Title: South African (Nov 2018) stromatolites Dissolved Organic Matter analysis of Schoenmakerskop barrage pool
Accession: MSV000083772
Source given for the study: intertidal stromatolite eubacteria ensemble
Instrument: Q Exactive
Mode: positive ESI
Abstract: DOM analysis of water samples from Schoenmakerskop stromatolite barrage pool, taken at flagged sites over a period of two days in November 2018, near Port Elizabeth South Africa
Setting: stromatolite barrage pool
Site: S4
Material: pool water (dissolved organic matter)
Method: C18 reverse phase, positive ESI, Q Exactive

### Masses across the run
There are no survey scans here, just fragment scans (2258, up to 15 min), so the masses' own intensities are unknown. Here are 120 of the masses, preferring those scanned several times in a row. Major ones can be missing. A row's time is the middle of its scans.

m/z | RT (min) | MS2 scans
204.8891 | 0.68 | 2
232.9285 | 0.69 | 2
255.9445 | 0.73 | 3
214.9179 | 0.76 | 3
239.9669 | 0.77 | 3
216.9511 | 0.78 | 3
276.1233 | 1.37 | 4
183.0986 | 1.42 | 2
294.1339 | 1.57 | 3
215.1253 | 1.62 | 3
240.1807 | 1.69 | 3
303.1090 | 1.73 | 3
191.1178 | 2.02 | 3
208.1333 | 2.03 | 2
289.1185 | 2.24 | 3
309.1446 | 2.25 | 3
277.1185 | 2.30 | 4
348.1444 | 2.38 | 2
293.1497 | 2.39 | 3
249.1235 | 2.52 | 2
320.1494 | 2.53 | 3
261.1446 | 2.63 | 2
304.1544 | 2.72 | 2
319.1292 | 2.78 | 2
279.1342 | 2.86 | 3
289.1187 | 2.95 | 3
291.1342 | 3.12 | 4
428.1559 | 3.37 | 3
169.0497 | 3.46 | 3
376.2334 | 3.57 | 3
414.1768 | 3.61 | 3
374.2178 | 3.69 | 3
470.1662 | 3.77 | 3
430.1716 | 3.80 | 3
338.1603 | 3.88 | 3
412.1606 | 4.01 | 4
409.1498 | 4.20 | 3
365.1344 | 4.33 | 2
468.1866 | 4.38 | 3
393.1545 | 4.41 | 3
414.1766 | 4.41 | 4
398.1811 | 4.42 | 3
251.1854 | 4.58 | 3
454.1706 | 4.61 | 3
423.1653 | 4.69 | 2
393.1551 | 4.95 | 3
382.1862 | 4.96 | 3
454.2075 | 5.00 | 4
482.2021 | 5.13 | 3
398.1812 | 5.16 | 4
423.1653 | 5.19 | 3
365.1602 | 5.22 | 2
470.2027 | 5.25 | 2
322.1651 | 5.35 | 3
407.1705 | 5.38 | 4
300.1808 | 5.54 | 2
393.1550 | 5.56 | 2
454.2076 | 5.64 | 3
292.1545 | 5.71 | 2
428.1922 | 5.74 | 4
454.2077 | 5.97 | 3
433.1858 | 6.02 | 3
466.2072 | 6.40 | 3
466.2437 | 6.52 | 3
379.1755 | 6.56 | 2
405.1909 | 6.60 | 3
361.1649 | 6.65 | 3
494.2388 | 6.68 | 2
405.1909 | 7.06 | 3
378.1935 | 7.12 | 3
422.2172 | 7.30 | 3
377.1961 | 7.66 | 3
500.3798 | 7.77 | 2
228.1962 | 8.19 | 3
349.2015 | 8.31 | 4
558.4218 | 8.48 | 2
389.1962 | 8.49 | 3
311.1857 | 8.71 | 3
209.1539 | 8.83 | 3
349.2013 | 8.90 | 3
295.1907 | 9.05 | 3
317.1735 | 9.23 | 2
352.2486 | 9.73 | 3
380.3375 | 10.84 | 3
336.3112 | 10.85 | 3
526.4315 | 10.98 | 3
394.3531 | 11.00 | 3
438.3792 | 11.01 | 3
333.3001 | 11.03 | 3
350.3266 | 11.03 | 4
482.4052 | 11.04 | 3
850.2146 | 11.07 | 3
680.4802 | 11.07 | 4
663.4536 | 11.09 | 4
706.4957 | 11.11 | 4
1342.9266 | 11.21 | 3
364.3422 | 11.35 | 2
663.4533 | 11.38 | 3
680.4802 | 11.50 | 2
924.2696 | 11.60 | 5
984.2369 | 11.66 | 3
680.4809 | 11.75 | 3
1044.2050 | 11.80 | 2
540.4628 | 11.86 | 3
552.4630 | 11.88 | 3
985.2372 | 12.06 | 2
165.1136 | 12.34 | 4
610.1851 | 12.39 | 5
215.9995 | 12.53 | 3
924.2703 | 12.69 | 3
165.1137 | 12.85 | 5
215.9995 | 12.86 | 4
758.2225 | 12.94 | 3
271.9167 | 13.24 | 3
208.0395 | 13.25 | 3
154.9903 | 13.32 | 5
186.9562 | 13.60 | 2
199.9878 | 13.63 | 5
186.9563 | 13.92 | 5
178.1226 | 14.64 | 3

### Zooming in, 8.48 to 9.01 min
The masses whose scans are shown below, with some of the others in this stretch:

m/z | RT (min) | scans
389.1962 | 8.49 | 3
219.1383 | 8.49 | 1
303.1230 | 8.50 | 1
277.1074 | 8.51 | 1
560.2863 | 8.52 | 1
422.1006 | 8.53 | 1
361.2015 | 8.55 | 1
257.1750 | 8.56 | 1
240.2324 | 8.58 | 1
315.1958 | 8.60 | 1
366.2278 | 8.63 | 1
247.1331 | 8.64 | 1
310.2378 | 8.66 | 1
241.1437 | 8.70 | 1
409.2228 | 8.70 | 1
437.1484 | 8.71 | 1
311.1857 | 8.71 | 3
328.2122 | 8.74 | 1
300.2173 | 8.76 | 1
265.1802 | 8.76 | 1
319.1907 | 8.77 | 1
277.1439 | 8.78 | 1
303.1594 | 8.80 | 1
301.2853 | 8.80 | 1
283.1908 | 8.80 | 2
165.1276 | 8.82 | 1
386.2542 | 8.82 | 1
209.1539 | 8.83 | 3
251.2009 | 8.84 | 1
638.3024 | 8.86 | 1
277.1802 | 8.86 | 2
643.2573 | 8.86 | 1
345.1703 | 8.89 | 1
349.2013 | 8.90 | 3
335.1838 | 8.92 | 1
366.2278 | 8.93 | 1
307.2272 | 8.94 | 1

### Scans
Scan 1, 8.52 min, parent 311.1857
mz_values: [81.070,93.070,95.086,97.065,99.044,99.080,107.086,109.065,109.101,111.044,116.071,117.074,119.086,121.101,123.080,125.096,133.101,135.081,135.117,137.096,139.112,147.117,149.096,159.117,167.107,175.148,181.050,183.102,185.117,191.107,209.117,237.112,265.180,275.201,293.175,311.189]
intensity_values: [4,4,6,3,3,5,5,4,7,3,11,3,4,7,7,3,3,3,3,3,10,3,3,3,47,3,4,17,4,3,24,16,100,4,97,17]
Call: C17H27O5+; most likely C17H26O5 as [M+H]+. No structure assigned. This scan alone may not settle the call. Estimated probability 0.81.
Assigned peaks: 311.189 C17H27O5+ precursor; 293.175 C17H25O4+ (loss of H2O); 265.180 C16H25O3+ (loss of CH2O2); 237.112 C13H17O4+ (loss of C4H10O); 209.117 C12H17O3+; 185.117 C10H17O3+; 183.102 C10H15O3+; 181.050 C9H9O4+; 167.107 C10H15O2+; 139.112 C9H15O+; 109.101 C8H13+; 109.065 C7H9O+; 107.086 C8H11+; 99.080 C6H11O+; 95.086 C7H11+; 93.070 C7H9+

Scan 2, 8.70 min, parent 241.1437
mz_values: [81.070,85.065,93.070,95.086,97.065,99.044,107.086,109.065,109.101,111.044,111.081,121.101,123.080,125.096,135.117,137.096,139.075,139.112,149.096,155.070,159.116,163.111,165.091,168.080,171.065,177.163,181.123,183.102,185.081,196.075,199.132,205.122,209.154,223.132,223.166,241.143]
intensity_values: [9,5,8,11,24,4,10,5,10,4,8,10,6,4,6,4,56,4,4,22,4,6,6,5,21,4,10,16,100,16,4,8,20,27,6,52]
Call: C13H21O4+; most likely C13H20O4 as [M+H]+. No structure assigned. Estimated probability 0.89.
Assigned peaks: 241.143 C13H21O4+ precursor; 223.132 C13H19O3+ (loss of H2O); 205.122 C13H17O2+ (loss of 2 H2O); 199.132 C11H19O3+ (loss of C2H2O); 185.081 C9H13O4+ (loss of C4H8); 183.102 C10H15O3+ (loss of C3H6O); 181.123 C11H17O2+ (loss of C2H4O2); 171.065 C8H11O4+ (loss of C5H10); 165.091 C10H13O2+ (loss of C3H8O2); 163.111 C11H15O+ (loss of C2H6O3); 155.070 C8H11O3+ (loss of C5H10O); 149.096 C10H13O+ (loss of C3H8O3); 139.112 C9H15O+; 139.075 C8H11O2+; 137.096 C9H13O+; 135.117 C10H15+; 111.081 C7H11O+; 111.044 C6H7O2+; 109.101 C8H13+; 109.065 C7H9O+; 107.086 C8H11+; 97.065 C6H9O+; 95.086 C7H11+; 93.070 C7H9+; 85.065 C5H9O+; 81.070 C6H9+

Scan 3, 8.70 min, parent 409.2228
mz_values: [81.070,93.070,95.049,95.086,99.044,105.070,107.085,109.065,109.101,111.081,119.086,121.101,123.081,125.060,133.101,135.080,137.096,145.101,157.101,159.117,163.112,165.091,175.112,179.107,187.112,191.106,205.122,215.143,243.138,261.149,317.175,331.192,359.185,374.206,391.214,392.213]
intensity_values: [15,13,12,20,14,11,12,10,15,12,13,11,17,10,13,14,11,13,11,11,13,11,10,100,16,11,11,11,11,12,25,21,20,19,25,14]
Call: Composition C22H33O7+; not identified further. Estimated probability 0.93.
Assigned peaks: 359.185 C21H27O5+; 331.192 C20H27O4+ (loss of C2H6O3); 317.175 C19H25O4+ (loss of C3H8O3); 261.149 C16H21O3+; 243.138 C16H19O2+; 215.143 C15H19O+; 205.122 C13H17O2+; 191.106 C12H15O2+; 187.112 C13H15O+; 179.107 C11H15O2+; 175.112 C12H15O+; 165.091 C10H13O2+; 163.112 C11H15O+; 159.117 C12H15+; 157.101 C12H13+; 145.101 C11H13+; 137.096 C9H13O+; 135.080 C9H11O+; 133.101 C10H13+; 125.060 C7H9O2+; 119.086 C9H11+; 111.081 C7H11O+; 109.101 C8H13+; 109.065 C7H9O+; 107.085 C8H11+; 105.070 C8H9+; 99.044 C5H7O2+; 95.086 C7H11+; 95.049 C6H7O+; 93.070 C7H9+; 81.070 C6H9+

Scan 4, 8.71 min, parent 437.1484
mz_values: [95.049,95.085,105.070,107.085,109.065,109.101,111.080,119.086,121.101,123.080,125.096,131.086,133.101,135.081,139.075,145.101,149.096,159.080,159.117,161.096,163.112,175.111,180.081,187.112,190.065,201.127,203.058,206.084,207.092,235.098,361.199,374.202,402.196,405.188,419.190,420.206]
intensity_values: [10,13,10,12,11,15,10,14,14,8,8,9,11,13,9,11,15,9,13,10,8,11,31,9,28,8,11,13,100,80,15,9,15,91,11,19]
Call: [M+H]+ of C22H21ClN6O2: Losartan carboxylic acid, CCCCc1nc(Cl)c(C(=O)O)n1Cc1ccc(-c2ccccc2-c2nn[nH]n2)cc1. Estimated probability 0.96.
Assigned peaks: 235.098 C14H11N4+; 207.092 C14H11N2+; 206.084 C14H10N2+•; 203.058 C8H12ClN2O2+; 201.127 C14H17O+; 190.065 C14H8N+; 187.112 C13H15O+; 180.081 C13H10N+; 175.111 C12H15O+; 163.112 C11H15O+; 161.096 C11H13O+; 159.117 C12H15+; 159.080 C11H11O+; 149.096 C10H13O+; 145.101 C11H13+; 135.081 C9H11O+; 133.101 C10H13+; 131.086 C10H11+; 125.096 C8H13O+; 119.086 C9H11+; 111.080 C7H11O+; 109.101 C8H13+; 109.065 C7H9O+; 107.085 C8H11+; 105.070 C8H9+; 95.085 C7H11+; 95.049 C6H7O+
Structure candidates for C22H21ClN6O2 [M+H]+, most likely first: Losartan carboxylic acid, CCCCc1nc(Cl)c(C(=O)O)n1Cc1ccc(-c2ccccc2-c2nn[nH]n2)cc1 0.96; none of these 0.04

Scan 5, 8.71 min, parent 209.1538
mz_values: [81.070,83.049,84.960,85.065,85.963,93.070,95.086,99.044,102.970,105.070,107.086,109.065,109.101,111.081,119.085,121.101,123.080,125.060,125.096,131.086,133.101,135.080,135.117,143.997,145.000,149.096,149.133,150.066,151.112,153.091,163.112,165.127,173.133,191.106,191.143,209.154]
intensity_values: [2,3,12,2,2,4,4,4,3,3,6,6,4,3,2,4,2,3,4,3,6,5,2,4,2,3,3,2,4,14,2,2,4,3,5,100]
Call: Composition C13H21O2+; not identified further. Estimated probability 1.00.
Assigned peaks: 209.154 C13H21O2+ precursor; 191.143 C13H19O+ (loss of H2O); 173.133 C13H17+ (loss of 2 H2O); 165.127 C11H17O+ (loss of C2H4O); 163.112 C11H15O+ (loss of C2H6O); 153.091 C9H13O2+ (loss of C4H8); 151.112 C10H15O+ (loss of C3H6O); 149.133 C11H17+ (loss of C2H4O2); 149.096 C10H13O+ (loss of C3H8O); 135.117 C10H15+ (loss of C3H6O2); 135.080 C9H11O+ (loss of C4H10O); 133.101 C10H13+ (loss of C3H8O2); 131.086 C10H11+; 125.096 C8H13O+ (loss of C5H8O); 125.060 C7H9O2+ (loss of C6H12); 119.085 C9H11+ (loss of C4H10O2); 111.081 C7H11O+ (loss of C6H10O); 109.101 C8H13+; 109.065 C7H9O+; 107.086 C8H11+; 105.070 C8H9+; 99.044 C5H7O2+; 95.086 C7H11+; 93.070 C7H9+; 85.065 C5H9O+; 83.049 C5H7O+; 81.070 C6H9+

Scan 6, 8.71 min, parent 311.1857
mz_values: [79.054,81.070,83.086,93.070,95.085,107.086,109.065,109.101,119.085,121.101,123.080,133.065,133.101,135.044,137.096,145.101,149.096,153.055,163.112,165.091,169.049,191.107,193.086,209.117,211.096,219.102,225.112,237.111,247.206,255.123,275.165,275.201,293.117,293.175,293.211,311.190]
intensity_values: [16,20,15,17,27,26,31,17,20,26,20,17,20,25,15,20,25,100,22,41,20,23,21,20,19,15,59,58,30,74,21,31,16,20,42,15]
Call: Composition C17H27O5+; not identified further. Estimated probability 0.99.
Assigned peaks: 293.175 C17H25O4+ (loss of H2O); 275.165 C17H23O3+ (loss of 2 H2O); 255.123 C13H19O5+ (loss of C4H8); 237.111 C13H17O4+ (loss of C4H10O); 225.112 C12H17O4+ (loss of C5H10O); 211.096 C11H15O4+; 209.117 C12H17O3+; 193.086 C11H13O3+; 191.107 C12H15O2+; 169.049 C8H9O4+; 165.091 C10H13O2+; 163.112 C11H15O+; 153.055 C8H9O3+; 149.096 C10H13O+; 145.101 C11H13+; 137.096 C9H13O+; 135.044 C8H7O2+; 133.101 C10H13+; 133.065 C9H9O+; 119.085 C9H11+; 109.101 C8H13+; 109.065 C7H9O+; 107.086 C8H11+; 95.085 C7H11+; 93.070 C7H9+; 83.086 C6H11+; 81.070 C6H9+; 79.054 C6H7+

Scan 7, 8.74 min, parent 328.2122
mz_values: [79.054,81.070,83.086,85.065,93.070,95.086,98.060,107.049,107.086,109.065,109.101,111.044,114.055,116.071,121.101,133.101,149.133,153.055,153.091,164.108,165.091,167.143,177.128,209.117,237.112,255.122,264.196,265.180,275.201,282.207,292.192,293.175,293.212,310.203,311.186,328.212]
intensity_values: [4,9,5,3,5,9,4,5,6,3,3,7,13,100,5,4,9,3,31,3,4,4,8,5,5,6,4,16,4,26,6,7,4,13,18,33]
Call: This mass peaks at the same time as that of scan 1, and the two masses fit one molecule, C17H26O5, as [M+H]+ there and [M+NH4]+ here. That would make the ion C17H30NO5+.
Assigned peaks: 328.212 C17H30NO5+ precursor; 311.186 C17H27O5+ (loss of NH3); 293.175 C17H25O4+ (loss of H2O + NH3); 282.207 C16H28NO3+ (loss of CH2O2); 265.180 C16H25O3+ (loss of CH5NO2); 264.196 C16H26NO2+ (loss of CH2O2 + H2O); 255.122 C13H19O5+ (loss of C4H11N); 209.117 C12H17O3+; 177.128 C12H17O+; 165.091 C10H13O2+; 153.091 C9H13O2+; 149.133 C11H17+; 116.071 C5H10NO2+; 114.055 C5H8NO2+; 111.044 C6H7O2+; 107.086 C8H11+; 107.049 C7H7O+; 98.060 C5H8NO+; 95.086 C7H11+; 93.070 C7H9+; 83.086 C6H11+; 81.070 C6H9+

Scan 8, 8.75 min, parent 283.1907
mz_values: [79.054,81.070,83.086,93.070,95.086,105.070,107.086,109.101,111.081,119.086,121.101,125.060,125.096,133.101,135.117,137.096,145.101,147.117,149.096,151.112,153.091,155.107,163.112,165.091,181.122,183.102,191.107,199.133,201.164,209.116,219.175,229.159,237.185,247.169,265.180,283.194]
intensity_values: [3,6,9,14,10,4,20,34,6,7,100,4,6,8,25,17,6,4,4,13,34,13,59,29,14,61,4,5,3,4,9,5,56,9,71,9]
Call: Composition C16H27O4+; not identified further. Estimated probability 1.00.
Assigned peaks: 265.180 C16H25O3+ (loss of H2O); 247.169 C16H23O2+ (loss of 2 H2O); 237.185 C15H25O2+ (loss of CH2O2); 229.159 C16H21O+ (loss of 3 H2O); 219.175 C15H23O+ (loss of CH2O2 + H2O); 199.133 C11H19O3+ (loss of C5H8O); 183.102 C10H15O3+; 181.122 C11H17O2+; 165.091 C10H13O2+; 163.112 C11H15O+; 155.107 C9H15O2+; 153.091 C9H13O2+; 151.112 C10H15O+; 149.096 C10H13O+; 145.101 C11H13+; 137.096 C9H13O+; 135.117 C10H15+; 133.101 C10H13+; 125.096 C8H13O+; 125.060 C7H9O2+; 119.086 C9H11+; 111.081 C7H11O+; 109.101 C8H13+; 107.086 C8H11+; 95.086 C7H11+; 93.070 C7H9+; 83.086 C6H11+; 81.070 C6H9+

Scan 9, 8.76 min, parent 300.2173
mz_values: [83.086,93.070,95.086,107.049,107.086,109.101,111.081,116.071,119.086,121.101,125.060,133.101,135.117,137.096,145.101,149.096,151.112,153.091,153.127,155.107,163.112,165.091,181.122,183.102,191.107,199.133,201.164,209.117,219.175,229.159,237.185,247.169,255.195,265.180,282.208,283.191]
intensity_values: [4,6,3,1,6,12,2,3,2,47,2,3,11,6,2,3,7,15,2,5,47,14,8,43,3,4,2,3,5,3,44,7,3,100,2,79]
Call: Composition C16H30NO4+; not identified further. Estimated probability 1.00.
Assigned peaks: 283.191 C16H27O4+ (loss of NH3); 265.180 C16H25O3+ (loss of H2O + NH3); 247.169 C16H23O2+ (loss of 2 H2O + NH3); 237.185 C15H25O2+ (loss of CH5NO2); 219.175 C15H23O+; 199.133 C11H19O3+; 183.102 C10H15O3+; 181.122 C11H17O2+; 165.091 C10H13O2+; 163.112 C11H15O+; 155.107 C9H15O2+; 153.091 C9H13O2+; 151.112 C10H15O+; 137.096 C9H13O+; 135.117 C10H15+; 109.101 C8H13+; 107.086 C8H11+; 93.070 C7H9+

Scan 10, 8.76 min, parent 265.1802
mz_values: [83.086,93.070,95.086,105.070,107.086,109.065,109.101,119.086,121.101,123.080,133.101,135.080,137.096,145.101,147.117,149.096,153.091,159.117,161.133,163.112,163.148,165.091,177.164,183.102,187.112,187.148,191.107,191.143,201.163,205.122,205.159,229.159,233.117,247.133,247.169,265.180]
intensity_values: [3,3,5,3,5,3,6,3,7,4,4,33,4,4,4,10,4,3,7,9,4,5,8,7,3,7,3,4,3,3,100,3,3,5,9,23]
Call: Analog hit: Canangalia H | COC(=O)C=C(C)CCC1C(C)(O)CCC(O)C1(C)C | [M+H-2H2O]+ | delta +15.9949 | +O. Ion formula C16H25O3+. Treat the relationship as a lead only.
Assigned peaks: 265.180 C16H25O3+ precursor; 205.159 C14H21O+ (loss of C2H4O2); 191.143 C13H19O+ (loss of C3H6O2); 191.107 C12H15O2+ (loss of C4H10O); 183.102 C10H15O3+ (loss of C6H10); 165.091 C10H13O2+; 163.112 C11H15O+; 161.133 C12H17+; 159.117 C12H15+; 153.091 C9H13O2+; 149.096 C10H13O+; 147.117 C11H15+; 145.101 C11H13+; 137.096 C9H13O+; 135.080 C9H11O+; 133.101 C10H13+; 119.086 C9H11+; 109.101 C8H13+; 109.065 C7H9O+; 107.086 C8H11+; 105.070 C8H9+; 95.086 C7H11+; 93.070 C7H9+; 83.086 C6H11+

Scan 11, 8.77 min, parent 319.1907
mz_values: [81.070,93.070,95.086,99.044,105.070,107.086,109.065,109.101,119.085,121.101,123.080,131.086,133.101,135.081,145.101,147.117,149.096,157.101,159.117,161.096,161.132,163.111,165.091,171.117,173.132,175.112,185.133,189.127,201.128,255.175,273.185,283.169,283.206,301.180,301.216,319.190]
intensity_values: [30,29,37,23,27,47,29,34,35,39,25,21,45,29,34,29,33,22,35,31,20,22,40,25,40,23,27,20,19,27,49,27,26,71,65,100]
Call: Composition C19H27O4+; not identified further. Estimated probability 1.00.
Assigned peaks: 319.190 C19H27O4+ precursor; 301.180 C19H25O3+ (loss of H2O); 283.169 C19H23O2+ (loss of 2 H2O); 273.185 C18H25O2+ (loss of CH2O2); 255.175 C18H23O+ (loss of CH2O2 + H2O); 201.128 C14H17O+; 189.127 C13H17O+; 185.133 C14H17+; 175.112 C12H15O+; 173.132 C13H17+; 171.117 C13H15+; 165.091 C10H13O2+; 163.111 C11H15O+; 161.132 C12H17+; 161.096 C11H13O+; 159.117 C12H15+; 157.101 C12H13+; 149.096 C10H13O+; 147.117 C11H15+; 145.101 C11H13+; 135.081 C9H11O+; 133.101 C10H13+; 131.086 C10H11+; 119.085 C9H11+; 109.101 C8H13+; 109.065 C7H9O+; 107.086 C8H11+; 105.070 C8H9+; 99.044 C5H7O2+; 95.086 C7H11+; 93.070 C7H9+; 81.070 C6H9+

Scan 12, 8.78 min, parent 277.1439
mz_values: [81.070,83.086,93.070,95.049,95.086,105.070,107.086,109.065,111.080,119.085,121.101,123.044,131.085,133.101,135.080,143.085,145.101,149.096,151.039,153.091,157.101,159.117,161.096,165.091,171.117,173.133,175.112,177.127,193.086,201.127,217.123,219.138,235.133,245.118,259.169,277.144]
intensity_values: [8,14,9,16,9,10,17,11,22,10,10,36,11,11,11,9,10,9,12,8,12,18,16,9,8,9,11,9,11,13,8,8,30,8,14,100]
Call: Composition C16H21O4+; not identified further. Estimated probability 0.99.
Assigned peaks: 277.144 C16H21O4+ precursor; 245.118 C15H17O3+ (loss of CH4O); 235.133 C14H19O3+ (loss of C2H2O); 219.138 C14H19O2+ (loss of C2H2O2); 217.123 C14H17O2+ (loss of C2H4O2); 201.127 C14H17O+ (loss of C2H4O3); 193.086 C11H13O3+ (loss of C5H8O); 177.127 C12H17O+; 175.112 C12H15O+; 173.133 C13H17+; 171.117 C13H15+; 165.091 C10H13O2+; 161.096 C11H13O+; 159.117 C12H15+; 157.101 C12H13+; 153.091 C9H13O2+; 151.039 C8H7O3+; 149.096 C10H13O+; 145.101 C11H13+; 143.085 C11H11+; 135.080 C9H11O+; 133.101 C10H13+; 131.085 C10H11+; 123.044 C7H7O2+; 119.085 C9H11+; 111.080 C7H11O+; 109.065 C7H9O+; 107.086 C8H11+; 105.070 C8H9+; 95.086 C7H11+; 95.049 C6H7O+; 93.070 C7H9+; 83.086 C6H11+; 81.070 C6H9+

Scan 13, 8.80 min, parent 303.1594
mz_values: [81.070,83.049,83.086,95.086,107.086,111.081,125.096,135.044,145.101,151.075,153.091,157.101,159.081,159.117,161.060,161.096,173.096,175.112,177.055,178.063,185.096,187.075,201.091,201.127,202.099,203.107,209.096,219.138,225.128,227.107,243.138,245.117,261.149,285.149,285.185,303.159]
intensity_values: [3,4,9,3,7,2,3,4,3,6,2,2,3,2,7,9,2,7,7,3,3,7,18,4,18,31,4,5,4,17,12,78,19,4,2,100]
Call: Composition C18H23O4+; not identified further. Estimated probability 1.00.
Assigned peaks: 303.159 C18H23O4+ precursor; 285.149 C18H21O3+ (loss of H2O); 261.149 C16H21O3+ (loss of C2H2O); 245.117 C15H17O3+ (loss of C3H6O); 243.138 C16H19O2+ (loss of C2H4O2); 227.107 C15H15O2+ (loss of C3H8O2); 225.128 C16H17O+ (loss of C2H6O3); 219.138 C14H19O2+ (loss of C4H4O2); 209.096 C15H13O+; 203.107 C13H15O2+; 202.099 C13H14O2+•; 201.127 C14H17O+; 201.091 C13H13O2+; 187.075 C12H11O2+; 185.096 C13H13O+; 177.055 C10H9O3+; 175.112 C12H15O+; 161.096 C11H13O+; 161.060 C10H9O2+; 151.075 C9H11O2+; 135.044 C8H7O2+; 125.096 C8H13O+; 107.086 C8H11+; 83.086 C6H11+; 83.049 C5H7O+

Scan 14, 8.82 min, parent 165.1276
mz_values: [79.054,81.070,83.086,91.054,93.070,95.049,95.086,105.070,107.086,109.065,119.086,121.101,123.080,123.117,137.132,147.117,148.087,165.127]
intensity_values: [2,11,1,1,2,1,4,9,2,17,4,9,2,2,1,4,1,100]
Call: Composition C11H17O+; not identified further. Estimated probability 1.00.
Assigned peaks: 165.127 C11H17O+ precursor; 147.117 C11H15+ (loss of H2O); 137.132 C10H17+ (loss of CO); 123.117 C9H15+ (loss of C2H2O); 119.086 C9H11+ (loss of C2H6O); 109.065 C7H9O+ (loss of C4H8); 107.086 C8H11+ (loss of C3H6O); 105.070 C8H9+ (loss of C3H8O); 95.086 C7H11+ (loss of C4H6O); 95.049 C6H7O+ (loss of C5H10); 93.070 C7H9+ (loss of C4H8O); 91.054 C7H7+ (loss of C4H10O); 83.086 C6H11+ (loss of C5H6O); 81.070 C6H9+ (loss of C5H8O); 79.054 C6H7+ (loss of C5H10O)

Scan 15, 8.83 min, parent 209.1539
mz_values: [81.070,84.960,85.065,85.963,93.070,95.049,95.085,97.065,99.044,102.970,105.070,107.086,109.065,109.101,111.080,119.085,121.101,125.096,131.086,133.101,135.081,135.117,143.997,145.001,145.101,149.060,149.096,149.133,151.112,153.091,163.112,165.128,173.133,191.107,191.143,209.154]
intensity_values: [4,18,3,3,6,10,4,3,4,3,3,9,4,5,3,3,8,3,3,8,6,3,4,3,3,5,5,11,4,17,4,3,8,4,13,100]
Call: C13H21O2+; most likely C13H20O2 as [M+H]+. No structure assigned. Estimated probability 0.76.
Assigned peaks: 209.154 C13H21O2+ precursor; 191.143 C13H19O+ (loss of H2O); 173.133 C13H17+ (loss of 2 H2O); 165.128 C11H17O+ (loss of C2H4O); 163.112 C11H15O+ (loss of C2H6O); 153.091 C9H13O2+ (loss of C4H8); 151.112 C10H15O+ (loss of C3H6O); 149.133 C11H17+ (loss of C2H4O2); 149.096 C10H13O+ (loss of C3H8O); 145.101 C11H13+; 135.117 C10H15+ (loss of C3H6O2); 135.081 C9H11O+ (loss of C4H10O); 133.101 C10H13+ (loss of C3H8O2); 131.086 C10H11+; 125.096 C8H13O+ (loss of C5H8O); 119.085 C9H11+ (loss of C4H10O2); 111.080 C7H11O+ (loss of C6H10O); 109.101 C8H13+; 109.065 C7H9O+; 107.086 C8H11+; 105.070 C8H9+; 99.044 C5H7O2+; 97.065 C6H9O+; 95.085 C7H11+; 95.049 C6H7O+; 93.070 C7H9+; 85.065 C5H9O+; 81.070 C6H9+

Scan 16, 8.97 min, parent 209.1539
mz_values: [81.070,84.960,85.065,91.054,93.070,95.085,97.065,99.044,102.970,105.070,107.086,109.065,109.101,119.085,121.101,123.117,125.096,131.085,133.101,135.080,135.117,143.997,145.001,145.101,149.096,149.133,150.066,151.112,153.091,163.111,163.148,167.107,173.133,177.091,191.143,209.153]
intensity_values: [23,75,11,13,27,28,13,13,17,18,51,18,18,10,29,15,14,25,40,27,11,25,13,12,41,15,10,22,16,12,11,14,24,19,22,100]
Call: Composition C13H21O2+; not identified further. Estimated probability 1.00.
Assigned peaks: 209.153 C13H21O2+ precursor; 191.143 C13H19O+ (loss of H2O); 173.133 C13H17+ (loss of 2 H2O); 167.107 C10H15O2+ (loss of C3H6); 163.148 C12H19+ (loss of CH2O2); 163.111 C11H15O+ (loss of C2H6O); 153.091 C9H13O2+ (loss of C4H8); 151.112 C10H15O+ (loss of C3H6O); 149.133 C11H17+ (loss of C2H4O2); 149.096 C10H13O+ (loss of C3H8O); 145.101 C11H13+; 135.117 C10H15+ (loss of C3H6O2); 135.080 C9H11O+ (loss of C4H10O); 133.101 C10H13+ (loss of C3H8O2); 131.085 C10H11+; 125.096 C8H13O+ (loss of C5H8O); 123.117 C9H15+ (loss of C4H6O2); 119.085 C9H11+ (loss of C4H10O2); 109.101 C8H13+; 109.065 C7H9O+; 107.086 C8H11+; 105.070 C8H9+; 99.044 C5H7O2+; 97.065 C6H9O+; 95.085 C7H11+; 93.070 C7H9+; 91.054 C7H7+; 85.065 C5H9O+; 81.070 C6H9+

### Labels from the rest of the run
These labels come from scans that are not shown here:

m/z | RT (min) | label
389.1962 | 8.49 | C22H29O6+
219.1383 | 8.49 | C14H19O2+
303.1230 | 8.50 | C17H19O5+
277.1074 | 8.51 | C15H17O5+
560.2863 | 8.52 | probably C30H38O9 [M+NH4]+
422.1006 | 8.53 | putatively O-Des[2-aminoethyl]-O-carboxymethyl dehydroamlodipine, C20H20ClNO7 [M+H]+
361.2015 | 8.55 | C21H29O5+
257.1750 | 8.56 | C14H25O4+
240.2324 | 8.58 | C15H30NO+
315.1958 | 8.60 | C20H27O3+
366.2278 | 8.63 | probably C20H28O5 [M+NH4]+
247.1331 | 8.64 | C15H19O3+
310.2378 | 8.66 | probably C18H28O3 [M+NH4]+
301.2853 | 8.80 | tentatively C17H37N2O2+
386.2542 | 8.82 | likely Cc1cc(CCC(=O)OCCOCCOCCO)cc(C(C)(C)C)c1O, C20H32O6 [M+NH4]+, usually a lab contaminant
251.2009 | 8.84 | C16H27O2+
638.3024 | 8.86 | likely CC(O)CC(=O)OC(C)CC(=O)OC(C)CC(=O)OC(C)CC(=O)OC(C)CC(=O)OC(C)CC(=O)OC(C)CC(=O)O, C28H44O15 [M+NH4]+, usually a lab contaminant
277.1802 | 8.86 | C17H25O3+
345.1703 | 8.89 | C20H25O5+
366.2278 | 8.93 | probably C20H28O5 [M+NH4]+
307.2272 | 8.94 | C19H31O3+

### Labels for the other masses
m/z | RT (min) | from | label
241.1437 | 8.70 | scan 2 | probably C13H20O4 [M+H]+
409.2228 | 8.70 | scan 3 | C22H33O7+
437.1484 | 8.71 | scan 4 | Losartan carboxylic acid, C22H21ClN6O2 [M+H]+
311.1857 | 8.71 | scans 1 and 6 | probably C17H26O5 [M+H]+
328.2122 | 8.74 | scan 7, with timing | probably [M+NH4]+ of the molecule that gives 311.1857 (C17H26O5)
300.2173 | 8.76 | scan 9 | C16H30NO4+
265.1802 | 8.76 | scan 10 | C16H25O3+
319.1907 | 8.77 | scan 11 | C19H27O4+
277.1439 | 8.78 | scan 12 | C16H21O4+
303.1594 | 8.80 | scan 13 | C18H23O4+
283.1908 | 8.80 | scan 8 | C16H27O4+
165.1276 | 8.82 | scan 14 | C11H17O+
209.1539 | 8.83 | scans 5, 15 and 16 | probably C13H20O2 [M+H]+
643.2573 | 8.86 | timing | probably [M+Na]+ of the molecule that gives 638.3024 (C28H44O15), usually a lab contaminant
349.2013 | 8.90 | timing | probably [M+H]+ of the molecule that gives 366.2278 (C20H28O5)
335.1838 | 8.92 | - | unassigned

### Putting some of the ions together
- At 8.71 min, 2 masses probably come from one molecule, C17H26O5: 311.1857 [M+H]+ and 328.2122 [M+NH4]+.
- At 8.86 min, 2 masses probably come from one molecule, likely CC(O)CC(=O)OC(C)CC(=O)OC(C)CC(=O)OC(C)CC(=O)OC(C)CC(=O)OC(C)CC(=O)OC(C)CC(=O)O (C28H44O15), usually a lab contaminant: 638.3024 [M+NH4]+ and 643.2573 [M+Na]+.
- At 8.93 min, 2 masses probably come from one molecule, C20H28O5: 366.2278 [M+NH4]+ and 349.2013 [M+H]+.